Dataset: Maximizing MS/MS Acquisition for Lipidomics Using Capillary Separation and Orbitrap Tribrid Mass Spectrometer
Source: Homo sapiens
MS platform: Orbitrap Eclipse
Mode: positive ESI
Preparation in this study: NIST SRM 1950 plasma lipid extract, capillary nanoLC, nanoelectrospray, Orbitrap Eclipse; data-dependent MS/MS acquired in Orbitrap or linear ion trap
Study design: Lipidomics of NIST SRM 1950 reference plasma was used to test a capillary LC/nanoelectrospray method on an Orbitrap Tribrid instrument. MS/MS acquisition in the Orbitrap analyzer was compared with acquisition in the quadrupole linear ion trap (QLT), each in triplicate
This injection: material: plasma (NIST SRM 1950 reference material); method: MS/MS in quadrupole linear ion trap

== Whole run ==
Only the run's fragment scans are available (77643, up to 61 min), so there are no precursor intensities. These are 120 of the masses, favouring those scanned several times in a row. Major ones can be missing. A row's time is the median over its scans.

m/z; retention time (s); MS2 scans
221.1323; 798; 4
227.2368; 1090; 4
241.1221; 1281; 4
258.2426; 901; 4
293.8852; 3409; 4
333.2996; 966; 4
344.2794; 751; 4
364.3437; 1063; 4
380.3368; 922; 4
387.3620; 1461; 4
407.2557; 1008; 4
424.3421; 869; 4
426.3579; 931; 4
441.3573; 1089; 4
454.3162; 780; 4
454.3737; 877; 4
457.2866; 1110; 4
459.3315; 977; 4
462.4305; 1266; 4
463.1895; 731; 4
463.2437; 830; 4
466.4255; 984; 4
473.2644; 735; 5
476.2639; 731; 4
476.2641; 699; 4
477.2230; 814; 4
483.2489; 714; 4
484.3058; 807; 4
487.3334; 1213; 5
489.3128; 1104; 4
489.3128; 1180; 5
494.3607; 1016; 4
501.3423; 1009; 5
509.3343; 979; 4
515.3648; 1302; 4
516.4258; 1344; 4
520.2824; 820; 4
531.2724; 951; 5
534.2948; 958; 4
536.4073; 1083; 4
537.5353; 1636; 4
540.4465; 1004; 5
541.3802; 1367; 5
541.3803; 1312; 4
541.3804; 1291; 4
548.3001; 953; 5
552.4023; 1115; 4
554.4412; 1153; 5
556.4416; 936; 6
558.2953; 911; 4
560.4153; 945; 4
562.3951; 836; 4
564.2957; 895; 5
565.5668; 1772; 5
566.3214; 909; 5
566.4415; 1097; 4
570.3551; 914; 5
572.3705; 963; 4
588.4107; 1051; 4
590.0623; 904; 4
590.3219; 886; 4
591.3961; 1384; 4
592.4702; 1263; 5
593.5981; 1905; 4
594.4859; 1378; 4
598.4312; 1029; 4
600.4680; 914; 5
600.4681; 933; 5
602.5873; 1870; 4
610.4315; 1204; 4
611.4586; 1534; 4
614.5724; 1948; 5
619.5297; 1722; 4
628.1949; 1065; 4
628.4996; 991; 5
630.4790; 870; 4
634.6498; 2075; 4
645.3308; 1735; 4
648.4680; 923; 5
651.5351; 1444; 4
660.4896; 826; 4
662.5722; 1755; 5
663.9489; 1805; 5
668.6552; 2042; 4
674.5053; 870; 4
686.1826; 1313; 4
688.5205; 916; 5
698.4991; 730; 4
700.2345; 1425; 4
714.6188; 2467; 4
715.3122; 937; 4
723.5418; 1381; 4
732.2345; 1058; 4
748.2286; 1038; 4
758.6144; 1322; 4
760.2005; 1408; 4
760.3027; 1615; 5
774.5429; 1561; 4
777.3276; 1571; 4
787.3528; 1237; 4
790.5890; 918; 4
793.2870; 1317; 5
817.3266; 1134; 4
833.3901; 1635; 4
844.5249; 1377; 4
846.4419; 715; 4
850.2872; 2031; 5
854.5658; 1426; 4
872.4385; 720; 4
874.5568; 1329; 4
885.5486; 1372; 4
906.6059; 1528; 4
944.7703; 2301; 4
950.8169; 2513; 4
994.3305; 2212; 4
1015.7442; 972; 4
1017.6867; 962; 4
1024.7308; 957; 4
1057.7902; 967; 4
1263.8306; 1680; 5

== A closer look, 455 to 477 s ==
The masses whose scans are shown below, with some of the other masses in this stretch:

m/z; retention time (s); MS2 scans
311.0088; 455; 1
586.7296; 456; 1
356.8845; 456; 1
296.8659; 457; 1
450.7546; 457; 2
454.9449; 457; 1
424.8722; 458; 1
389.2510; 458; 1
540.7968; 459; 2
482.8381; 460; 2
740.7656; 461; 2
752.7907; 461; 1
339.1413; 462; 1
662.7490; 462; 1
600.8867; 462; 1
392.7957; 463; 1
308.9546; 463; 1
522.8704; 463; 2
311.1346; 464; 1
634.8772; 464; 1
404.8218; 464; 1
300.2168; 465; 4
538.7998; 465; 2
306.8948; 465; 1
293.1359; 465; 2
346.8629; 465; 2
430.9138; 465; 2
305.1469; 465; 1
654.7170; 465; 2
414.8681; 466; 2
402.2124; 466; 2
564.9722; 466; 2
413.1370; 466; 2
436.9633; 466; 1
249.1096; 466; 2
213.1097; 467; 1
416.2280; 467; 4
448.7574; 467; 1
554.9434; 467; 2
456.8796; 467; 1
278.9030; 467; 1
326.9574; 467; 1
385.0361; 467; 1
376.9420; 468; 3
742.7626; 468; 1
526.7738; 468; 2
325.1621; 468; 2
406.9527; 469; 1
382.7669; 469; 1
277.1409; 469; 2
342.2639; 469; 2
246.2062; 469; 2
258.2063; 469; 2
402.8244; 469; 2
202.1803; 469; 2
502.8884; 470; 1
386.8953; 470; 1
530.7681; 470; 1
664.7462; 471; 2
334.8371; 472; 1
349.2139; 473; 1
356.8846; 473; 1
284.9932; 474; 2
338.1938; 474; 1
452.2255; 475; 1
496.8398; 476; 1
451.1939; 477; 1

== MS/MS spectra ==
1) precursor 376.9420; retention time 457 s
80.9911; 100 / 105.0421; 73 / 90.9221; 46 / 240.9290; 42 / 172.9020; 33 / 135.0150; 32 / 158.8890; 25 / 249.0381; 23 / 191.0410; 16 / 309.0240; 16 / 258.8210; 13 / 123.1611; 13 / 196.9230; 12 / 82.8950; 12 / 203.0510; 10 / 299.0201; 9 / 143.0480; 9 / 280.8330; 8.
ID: Likely inorganic or metal-containing ion. This scan alone may not settle the call.

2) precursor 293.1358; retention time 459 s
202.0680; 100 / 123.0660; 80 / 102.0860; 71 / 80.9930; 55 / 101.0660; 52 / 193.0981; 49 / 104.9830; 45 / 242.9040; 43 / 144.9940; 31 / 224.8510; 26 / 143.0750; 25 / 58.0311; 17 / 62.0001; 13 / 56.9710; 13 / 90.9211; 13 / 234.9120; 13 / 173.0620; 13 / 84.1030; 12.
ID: No formula scored well. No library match.

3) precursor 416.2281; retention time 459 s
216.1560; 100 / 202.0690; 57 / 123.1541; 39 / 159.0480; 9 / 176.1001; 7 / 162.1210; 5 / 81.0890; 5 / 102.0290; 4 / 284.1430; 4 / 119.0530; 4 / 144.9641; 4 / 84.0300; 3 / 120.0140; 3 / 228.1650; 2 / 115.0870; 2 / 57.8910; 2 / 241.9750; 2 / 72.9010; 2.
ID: Composition C20H34NO8+; not identified further. This scan alone may not settle the call. Some main peaks are unassigned, so the spectrum may be mixed.

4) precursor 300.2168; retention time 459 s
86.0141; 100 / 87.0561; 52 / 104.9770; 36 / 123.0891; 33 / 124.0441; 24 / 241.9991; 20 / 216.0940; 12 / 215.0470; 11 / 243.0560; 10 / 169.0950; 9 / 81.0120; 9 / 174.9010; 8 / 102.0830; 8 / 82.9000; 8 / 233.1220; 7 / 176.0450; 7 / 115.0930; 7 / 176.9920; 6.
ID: Composition C16H30NO4+; not identified further. This scan alone may not settle the call. Some main peaks are unassigned, so the spectrum may be mixed.

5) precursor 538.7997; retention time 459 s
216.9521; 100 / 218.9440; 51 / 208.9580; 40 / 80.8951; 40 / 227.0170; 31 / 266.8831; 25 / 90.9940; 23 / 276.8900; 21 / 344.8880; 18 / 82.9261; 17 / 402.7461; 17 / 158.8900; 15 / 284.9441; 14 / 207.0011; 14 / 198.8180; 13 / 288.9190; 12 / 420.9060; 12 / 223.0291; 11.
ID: Likely inorganic or metal-containing ion.

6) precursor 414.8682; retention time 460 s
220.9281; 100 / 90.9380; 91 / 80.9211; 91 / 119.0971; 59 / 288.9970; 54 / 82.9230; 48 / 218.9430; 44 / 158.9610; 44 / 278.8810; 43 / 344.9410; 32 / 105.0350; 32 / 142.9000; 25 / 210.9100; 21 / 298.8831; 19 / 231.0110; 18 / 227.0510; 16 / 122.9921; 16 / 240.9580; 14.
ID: Likely inorganic or metal-containing ion.

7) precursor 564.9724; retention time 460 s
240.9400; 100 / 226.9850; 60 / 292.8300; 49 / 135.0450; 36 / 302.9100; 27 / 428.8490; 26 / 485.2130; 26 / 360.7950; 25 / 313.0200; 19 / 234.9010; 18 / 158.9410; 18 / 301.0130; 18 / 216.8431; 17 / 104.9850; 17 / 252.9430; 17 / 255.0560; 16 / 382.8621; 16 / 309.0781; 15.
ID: Likely inorganic or metal-containing ion.

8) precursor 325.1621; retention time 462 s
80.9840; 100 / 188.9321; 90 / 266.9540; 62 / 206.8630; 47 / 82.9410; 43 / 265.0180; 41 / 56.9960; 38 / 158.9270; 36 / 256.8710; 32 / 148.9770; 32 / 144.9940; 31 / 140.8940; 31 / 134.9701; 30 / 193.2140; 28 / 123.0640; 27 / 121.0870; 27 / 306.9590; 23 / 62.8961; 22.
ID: No formula scored well. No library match.

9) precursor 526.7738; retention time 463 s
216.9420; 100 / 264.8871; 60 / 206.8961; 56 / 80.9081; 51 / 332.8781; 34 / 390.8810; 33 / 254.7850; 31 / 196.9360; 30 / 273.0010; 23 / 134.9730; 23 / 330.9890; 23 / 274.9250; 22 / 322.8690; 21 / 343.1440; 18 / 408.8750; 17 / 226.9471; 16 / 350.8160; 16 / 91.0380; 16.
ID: Likely inorganic or metal-containing ion.

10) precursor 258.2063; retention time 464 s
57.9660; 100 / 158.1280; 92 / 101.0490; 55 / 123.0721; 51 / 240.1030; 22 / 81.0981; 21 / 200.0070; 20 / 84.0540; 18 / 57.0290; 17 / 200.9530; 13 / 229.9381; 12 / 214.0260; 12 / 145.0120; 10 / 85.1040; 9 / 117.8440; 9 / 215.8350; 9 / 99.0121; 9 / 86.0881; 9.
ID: Best ion formula, uncertain: C14H28NO3+. Some main peaks are unassigned, so the spectrum may be mixed.

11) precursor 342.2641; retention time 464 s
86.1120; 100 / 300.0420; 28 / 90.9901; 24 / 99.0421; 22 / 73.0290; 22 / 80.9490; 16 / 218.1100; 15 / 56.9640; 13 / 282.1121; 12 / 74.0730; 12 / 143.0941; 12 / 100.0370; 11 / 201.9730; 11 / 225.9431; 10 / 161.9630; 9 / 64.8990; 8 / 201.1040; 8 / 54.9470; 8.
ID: Best ion formula, uncertain: C19H36NO4+. This scan alone may not settle the call. Some main peaks are unassigned, so the spectrum may be mixed.

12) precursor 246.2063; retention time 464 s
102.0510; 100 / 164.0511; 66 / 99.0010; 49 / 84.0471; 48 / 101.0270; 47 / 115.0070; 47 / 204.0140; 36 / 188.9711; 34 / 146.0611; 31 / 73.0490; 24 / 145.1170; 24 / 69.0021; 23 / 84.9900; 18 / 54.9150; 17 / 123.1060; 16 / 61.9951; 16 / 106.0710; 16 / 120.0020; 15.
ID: Best ion formula, uncertain: C13H28NO3+. Some main peaks are unassigned, so the spectrum may be mixed.

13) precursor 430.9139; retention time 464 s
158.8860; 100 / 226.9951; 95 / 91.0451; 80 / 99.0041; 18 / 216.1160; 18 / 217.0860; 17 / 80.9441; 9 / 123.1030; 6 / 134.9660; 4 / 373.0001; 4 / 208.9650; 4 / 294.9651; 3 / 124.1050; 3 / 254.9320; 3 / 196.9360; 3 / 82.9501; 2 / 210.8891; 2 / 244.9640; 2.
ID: Likely salt cluster ion. This scan alone may not settle the call.

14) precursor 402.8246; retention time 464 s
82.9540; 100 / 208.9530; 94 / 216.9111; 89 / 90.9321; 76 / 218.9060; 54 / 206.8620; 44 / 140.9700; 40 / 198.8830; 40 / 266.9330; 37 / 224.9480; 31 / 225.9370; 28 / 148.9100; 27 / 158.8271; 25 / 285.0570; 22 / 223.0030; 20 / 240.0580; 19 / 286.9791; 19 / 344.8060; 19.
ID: Likely inorganic or metal-containing ion.

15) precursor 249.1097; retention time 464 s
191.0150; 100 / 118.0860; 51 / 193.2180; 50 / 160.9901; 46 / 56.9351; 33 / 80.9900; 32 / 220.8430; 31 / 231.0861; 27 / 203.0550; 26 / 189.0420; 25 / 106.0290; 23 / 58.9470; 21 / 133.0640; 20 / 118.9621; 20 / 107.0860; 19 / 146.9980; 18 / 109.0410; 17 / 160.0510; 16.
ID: No formula scored well. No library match.

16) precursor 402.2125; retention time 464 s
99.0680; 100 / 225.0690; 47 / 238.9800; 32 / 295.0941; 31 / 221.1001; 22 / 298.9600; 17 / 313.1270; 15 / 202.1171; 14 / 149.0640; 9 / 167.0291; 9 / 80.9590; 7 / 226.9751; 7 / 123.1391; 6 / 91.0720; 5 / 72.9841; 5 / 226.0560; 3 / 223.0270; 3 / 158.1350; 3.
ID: Likely siloxane background ion. This scan alone may not settle the call.

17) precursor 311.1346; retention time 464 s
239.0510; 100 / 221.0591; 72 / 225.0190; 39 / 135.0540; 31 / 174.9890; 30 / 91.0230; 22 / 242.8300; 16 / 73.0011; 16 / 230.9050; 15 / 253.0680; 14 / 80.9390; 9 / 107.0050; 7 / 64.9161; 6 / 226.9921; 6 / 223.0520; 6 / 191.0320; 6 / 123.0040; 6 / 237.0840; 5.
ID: Likely siloxane background ion. This scan alone may not settle the call.

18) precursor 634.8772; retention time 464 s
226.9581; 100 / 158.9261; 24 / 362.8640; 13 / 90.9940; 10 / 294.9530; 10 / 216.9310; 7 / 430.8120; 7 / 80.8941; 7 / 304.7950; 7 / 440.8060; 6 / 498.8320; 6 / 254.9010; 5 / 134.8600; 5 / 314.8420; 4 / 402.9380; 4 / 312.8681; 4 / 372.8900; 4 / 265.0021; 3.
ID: Likely salt cluster ion.

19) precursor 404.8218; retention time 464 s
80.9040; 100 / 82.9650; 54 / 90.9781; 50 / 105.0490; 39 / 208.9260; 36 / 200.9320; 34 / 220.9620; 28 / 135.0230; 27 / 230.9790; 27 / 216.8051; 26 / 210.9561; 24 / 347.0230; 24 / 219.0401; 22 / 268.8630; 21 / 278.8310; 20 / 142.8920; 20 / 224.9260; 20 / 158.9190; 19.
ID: Likely inorganic or metal-containing ion.

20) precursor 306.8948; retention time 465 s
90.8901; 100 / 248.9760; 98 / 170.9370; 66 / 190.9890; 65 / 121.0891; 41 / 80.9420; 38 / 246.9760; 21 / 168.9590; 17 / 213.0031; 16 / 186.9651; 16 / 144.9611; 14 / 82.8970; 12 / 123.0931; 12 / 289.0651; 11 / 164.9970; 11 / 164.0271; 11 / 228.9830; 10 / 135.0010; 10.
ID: Likely inorganic or metal-containing ion.

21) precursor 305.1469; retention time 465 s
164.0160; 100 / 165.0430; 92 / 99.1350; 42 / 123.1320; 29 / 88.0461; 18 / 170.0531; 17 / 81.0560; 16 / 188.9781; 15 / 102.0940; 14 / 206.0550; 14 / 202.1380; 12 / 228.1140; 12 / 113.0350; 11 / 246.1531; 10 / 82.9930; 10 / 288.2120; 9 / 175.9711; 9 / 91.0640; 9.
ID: Composition C14H22N2NaO4+; not identified further. This scan alone may not settle the call. Some main peaks are unassigned, so the spectrum may be mixed.

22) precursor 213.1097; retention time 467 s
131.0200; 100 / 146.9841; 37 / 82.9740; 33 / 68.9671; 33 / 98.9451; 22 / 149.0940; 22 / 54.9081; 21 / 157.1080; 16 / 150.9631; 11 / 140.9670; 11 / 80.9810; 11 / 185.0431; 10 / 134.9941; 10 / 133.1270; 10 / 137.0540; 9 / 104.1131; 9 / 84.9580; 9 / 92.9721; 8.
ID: Precursor loses CH2O2 + H2O to 149.0940. No formula scored well. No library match.

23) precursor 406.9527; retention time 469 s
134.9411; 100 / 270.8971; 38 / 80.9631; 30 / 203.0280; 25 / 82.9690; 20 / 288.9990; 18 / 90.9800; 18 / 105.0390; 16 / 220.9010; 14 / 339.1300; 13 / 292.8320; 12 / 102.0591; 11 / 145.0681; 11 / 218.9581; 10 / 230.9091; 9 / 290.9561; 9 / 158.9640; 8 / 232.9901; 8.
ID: Likely inorganic or metal-containing ion.

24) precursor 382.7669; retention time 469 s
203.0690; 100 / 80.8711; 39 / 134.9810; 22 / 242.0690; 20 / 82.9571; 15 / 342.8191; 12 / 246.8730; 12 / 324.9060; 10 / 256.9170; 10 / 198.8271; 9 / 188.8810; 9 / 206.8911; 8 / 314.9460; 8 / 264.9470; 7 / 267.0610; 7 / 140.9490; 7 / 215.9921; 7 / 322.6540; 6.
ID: Likely inorganic or metal-containing ion.

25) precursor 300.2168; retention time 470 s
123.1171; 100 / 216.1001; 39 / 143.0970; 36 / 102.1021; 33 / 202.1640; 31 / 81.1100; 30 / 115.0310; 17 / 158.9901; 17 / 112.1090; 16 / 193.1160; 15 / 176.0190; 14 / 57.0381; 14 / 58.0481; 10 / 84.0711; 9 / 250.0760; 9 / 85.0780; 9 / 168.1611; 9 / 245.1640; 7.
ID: Best ion formula, uncertain: C16H30NO4+. Some main peaks are unassigned, so the spectrum may be mixed.

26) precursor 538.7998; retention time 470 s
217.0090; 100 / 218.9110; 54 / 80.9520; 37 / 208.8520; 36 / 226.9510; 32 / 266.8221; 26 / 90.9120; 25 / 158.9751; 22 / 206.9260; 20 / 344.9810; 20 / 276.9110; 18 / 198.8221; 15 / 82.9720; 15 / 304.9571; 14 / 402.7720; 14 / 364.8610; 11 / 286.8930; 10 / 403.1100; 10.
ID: Likely inorganic or metal-containing ion.

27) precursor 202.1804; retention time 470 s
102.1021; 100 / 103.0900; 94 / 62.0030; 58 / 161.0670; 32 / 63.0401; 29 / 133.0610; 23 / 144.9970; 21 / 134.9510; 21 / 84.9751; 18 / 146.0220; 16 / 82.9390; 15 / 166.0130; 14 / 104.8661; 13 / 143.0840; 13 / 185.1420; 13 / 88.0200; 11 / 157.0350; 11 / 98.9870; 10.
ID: Best ion formula, uncertain: C11H24NO2+. Some main peaks are unassigned, so the spectrum may be mixed.

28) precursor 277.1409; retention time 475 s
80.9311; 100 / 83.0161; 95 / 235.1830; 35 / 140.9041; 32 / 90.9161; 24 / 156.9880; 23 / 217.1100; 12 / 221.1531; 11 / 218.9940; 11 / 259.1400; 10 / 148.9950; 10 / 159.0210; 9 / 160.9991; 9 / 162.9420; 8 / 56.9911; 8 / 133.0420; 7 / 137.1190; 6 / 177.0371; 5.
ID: Best ion formula, uncertain: C14H22NaO4+. Another ion of the same compound would help confirm this. Some main peaks are unassigned, so the spectrum may be mixed.

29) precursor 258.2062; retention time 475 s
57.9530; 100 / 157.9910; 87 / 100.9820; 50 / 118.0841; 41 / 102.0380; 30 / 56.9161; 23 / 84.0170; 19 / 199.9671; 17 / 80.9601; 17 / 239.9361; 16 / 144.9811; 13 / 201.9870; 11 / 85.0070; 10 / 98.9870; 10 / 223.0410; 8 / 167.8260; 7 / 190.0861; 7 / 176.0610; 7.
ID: Best ion formula, uncertain: C14H28NO3+. This scan alone may not settle the call. Some main peaks are unassigned, so the spectrum may be mixed.

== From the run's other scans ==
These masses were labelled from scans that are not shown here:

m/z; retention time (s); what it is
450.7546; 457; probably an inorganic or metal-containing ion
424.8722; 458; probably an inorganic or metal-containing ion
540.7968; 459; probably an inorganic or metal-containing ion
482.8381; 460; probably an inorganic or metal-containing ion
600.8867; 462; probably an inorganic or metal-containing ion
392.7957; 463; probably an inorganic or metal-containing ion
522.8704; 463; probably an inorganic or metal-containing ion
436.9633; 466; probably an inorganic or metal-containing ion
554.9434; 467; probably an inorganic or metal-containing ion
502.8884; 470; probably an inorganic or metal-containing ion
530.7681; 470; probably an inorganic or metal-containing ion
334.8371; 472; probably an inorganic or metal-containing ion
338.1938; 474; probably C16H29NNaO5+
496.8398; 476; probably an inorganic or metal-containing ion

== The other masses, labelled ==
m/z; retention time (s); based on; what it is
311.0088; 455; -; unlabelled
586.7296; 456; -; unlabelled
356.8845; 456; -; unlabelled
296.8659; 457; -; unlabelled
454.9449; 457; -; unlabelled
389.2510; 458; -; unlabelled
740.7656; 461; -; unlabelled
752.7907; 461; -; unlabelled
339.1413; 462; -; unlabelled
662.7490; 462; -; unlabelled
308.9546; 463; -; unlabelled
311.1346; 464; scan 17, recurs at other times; probably a siloxane background ion (perhaps background, or a peak's tail)
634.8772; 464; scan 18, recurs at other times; probably a salt cluster ion (perhaps background, or a peak's tail)
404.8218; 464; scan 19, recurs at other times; probably an inorganic or metal-containing ion (perhaps background, or a peak's tail)
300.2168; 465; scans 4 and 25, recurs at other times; probably C16H30NO4+ (the spectrum may be mixed) (perhaps background, or a peak's tail)
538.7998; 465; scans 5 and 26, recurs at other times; probably an inorganic or metal-containing ion (perhaps background, or a peak's tail)
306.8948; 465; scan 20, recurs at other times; probably an inorganic or metal-containing ion (perhaps background, or a peak's tail)
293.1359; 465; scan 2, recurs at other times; unlabelled (perhaps background, or a peak's tail)
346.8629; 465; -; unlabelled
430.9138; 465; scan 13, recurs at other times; probably a salt cluster ion (perhaps background, or a peak's tail)
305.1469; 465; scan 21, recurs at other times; probably C14H22N2NaO4+ (the spectrum may be mixed) (perhaps background, or a peak's tail)
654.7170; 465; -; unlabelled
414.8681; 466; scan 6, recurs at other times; probably an inorganic or metal-containing ion (perhaps background, or a peak's tail)
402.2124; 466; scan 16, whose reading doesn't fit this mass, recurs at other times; unlabelled (perhaps background, or a peak's tail)
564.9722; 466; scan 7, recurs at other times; probably an inorganic or metal-containing ion (perhaps background, or a peak's tail)
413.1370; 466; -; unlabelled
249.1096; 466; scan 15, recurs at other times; unlabelled (perhaps background, or a peak's tail)
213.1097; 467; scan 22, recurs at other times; unlabelled (perhaps background, or a peak's tail)
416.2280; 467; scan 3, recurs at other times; probably C20H34NO8+ (the spectrum may be mixed) (perhaps background, or a peak's tail)
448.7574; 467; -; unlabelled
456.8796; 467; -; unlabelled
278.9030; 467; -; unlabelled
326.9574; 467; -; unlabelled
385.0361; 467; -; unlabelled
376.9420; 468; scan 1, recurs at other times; probably an inorganic or metal-containing ion (perhaps background, or a peak's tail)
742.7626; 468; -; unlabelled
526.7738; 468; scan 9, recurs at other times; probably an inorganic or metal-containing ion (perhaps background, or a peak's tail)
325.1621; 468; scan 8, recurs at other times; unlabelled (perhaps background, or a peak's tail)
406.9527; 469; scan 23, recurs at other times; probably an inorganic or metal-containing ion (perhaps background, or a peak's tail)
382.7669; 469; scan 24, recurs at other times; probably an inorganic or metal-containing ion (perhaps background, or a peak's tail)
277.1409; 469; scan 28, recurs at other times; tentatively C14H22NaO4+ (the spectrum may be mixed) (perhaps background, or a peak's tail)
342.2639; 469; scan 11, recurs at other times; tentatively C19H36NO4+ (the spectrum may be mixed) (perhaps background, or a peak's tail)
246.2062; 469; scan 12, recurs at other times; tentatively C13H28NO3+ (the spectrum may be mixed) (perhaps background, or a peak's tail)
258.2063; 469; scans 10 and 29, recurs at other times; tentatively C14H28NO3+ (the spectrum may be mixed) (perhaps background, or a peak's tail)
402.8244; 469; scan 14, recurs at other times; probably an inorganic or metal-containing ion (perhaps background, or a peak's tail)
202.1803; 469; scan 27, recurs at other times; tentatively C11H24NO2+ (the spectrum may be mixed) (perhaps background, or a peak's tail)
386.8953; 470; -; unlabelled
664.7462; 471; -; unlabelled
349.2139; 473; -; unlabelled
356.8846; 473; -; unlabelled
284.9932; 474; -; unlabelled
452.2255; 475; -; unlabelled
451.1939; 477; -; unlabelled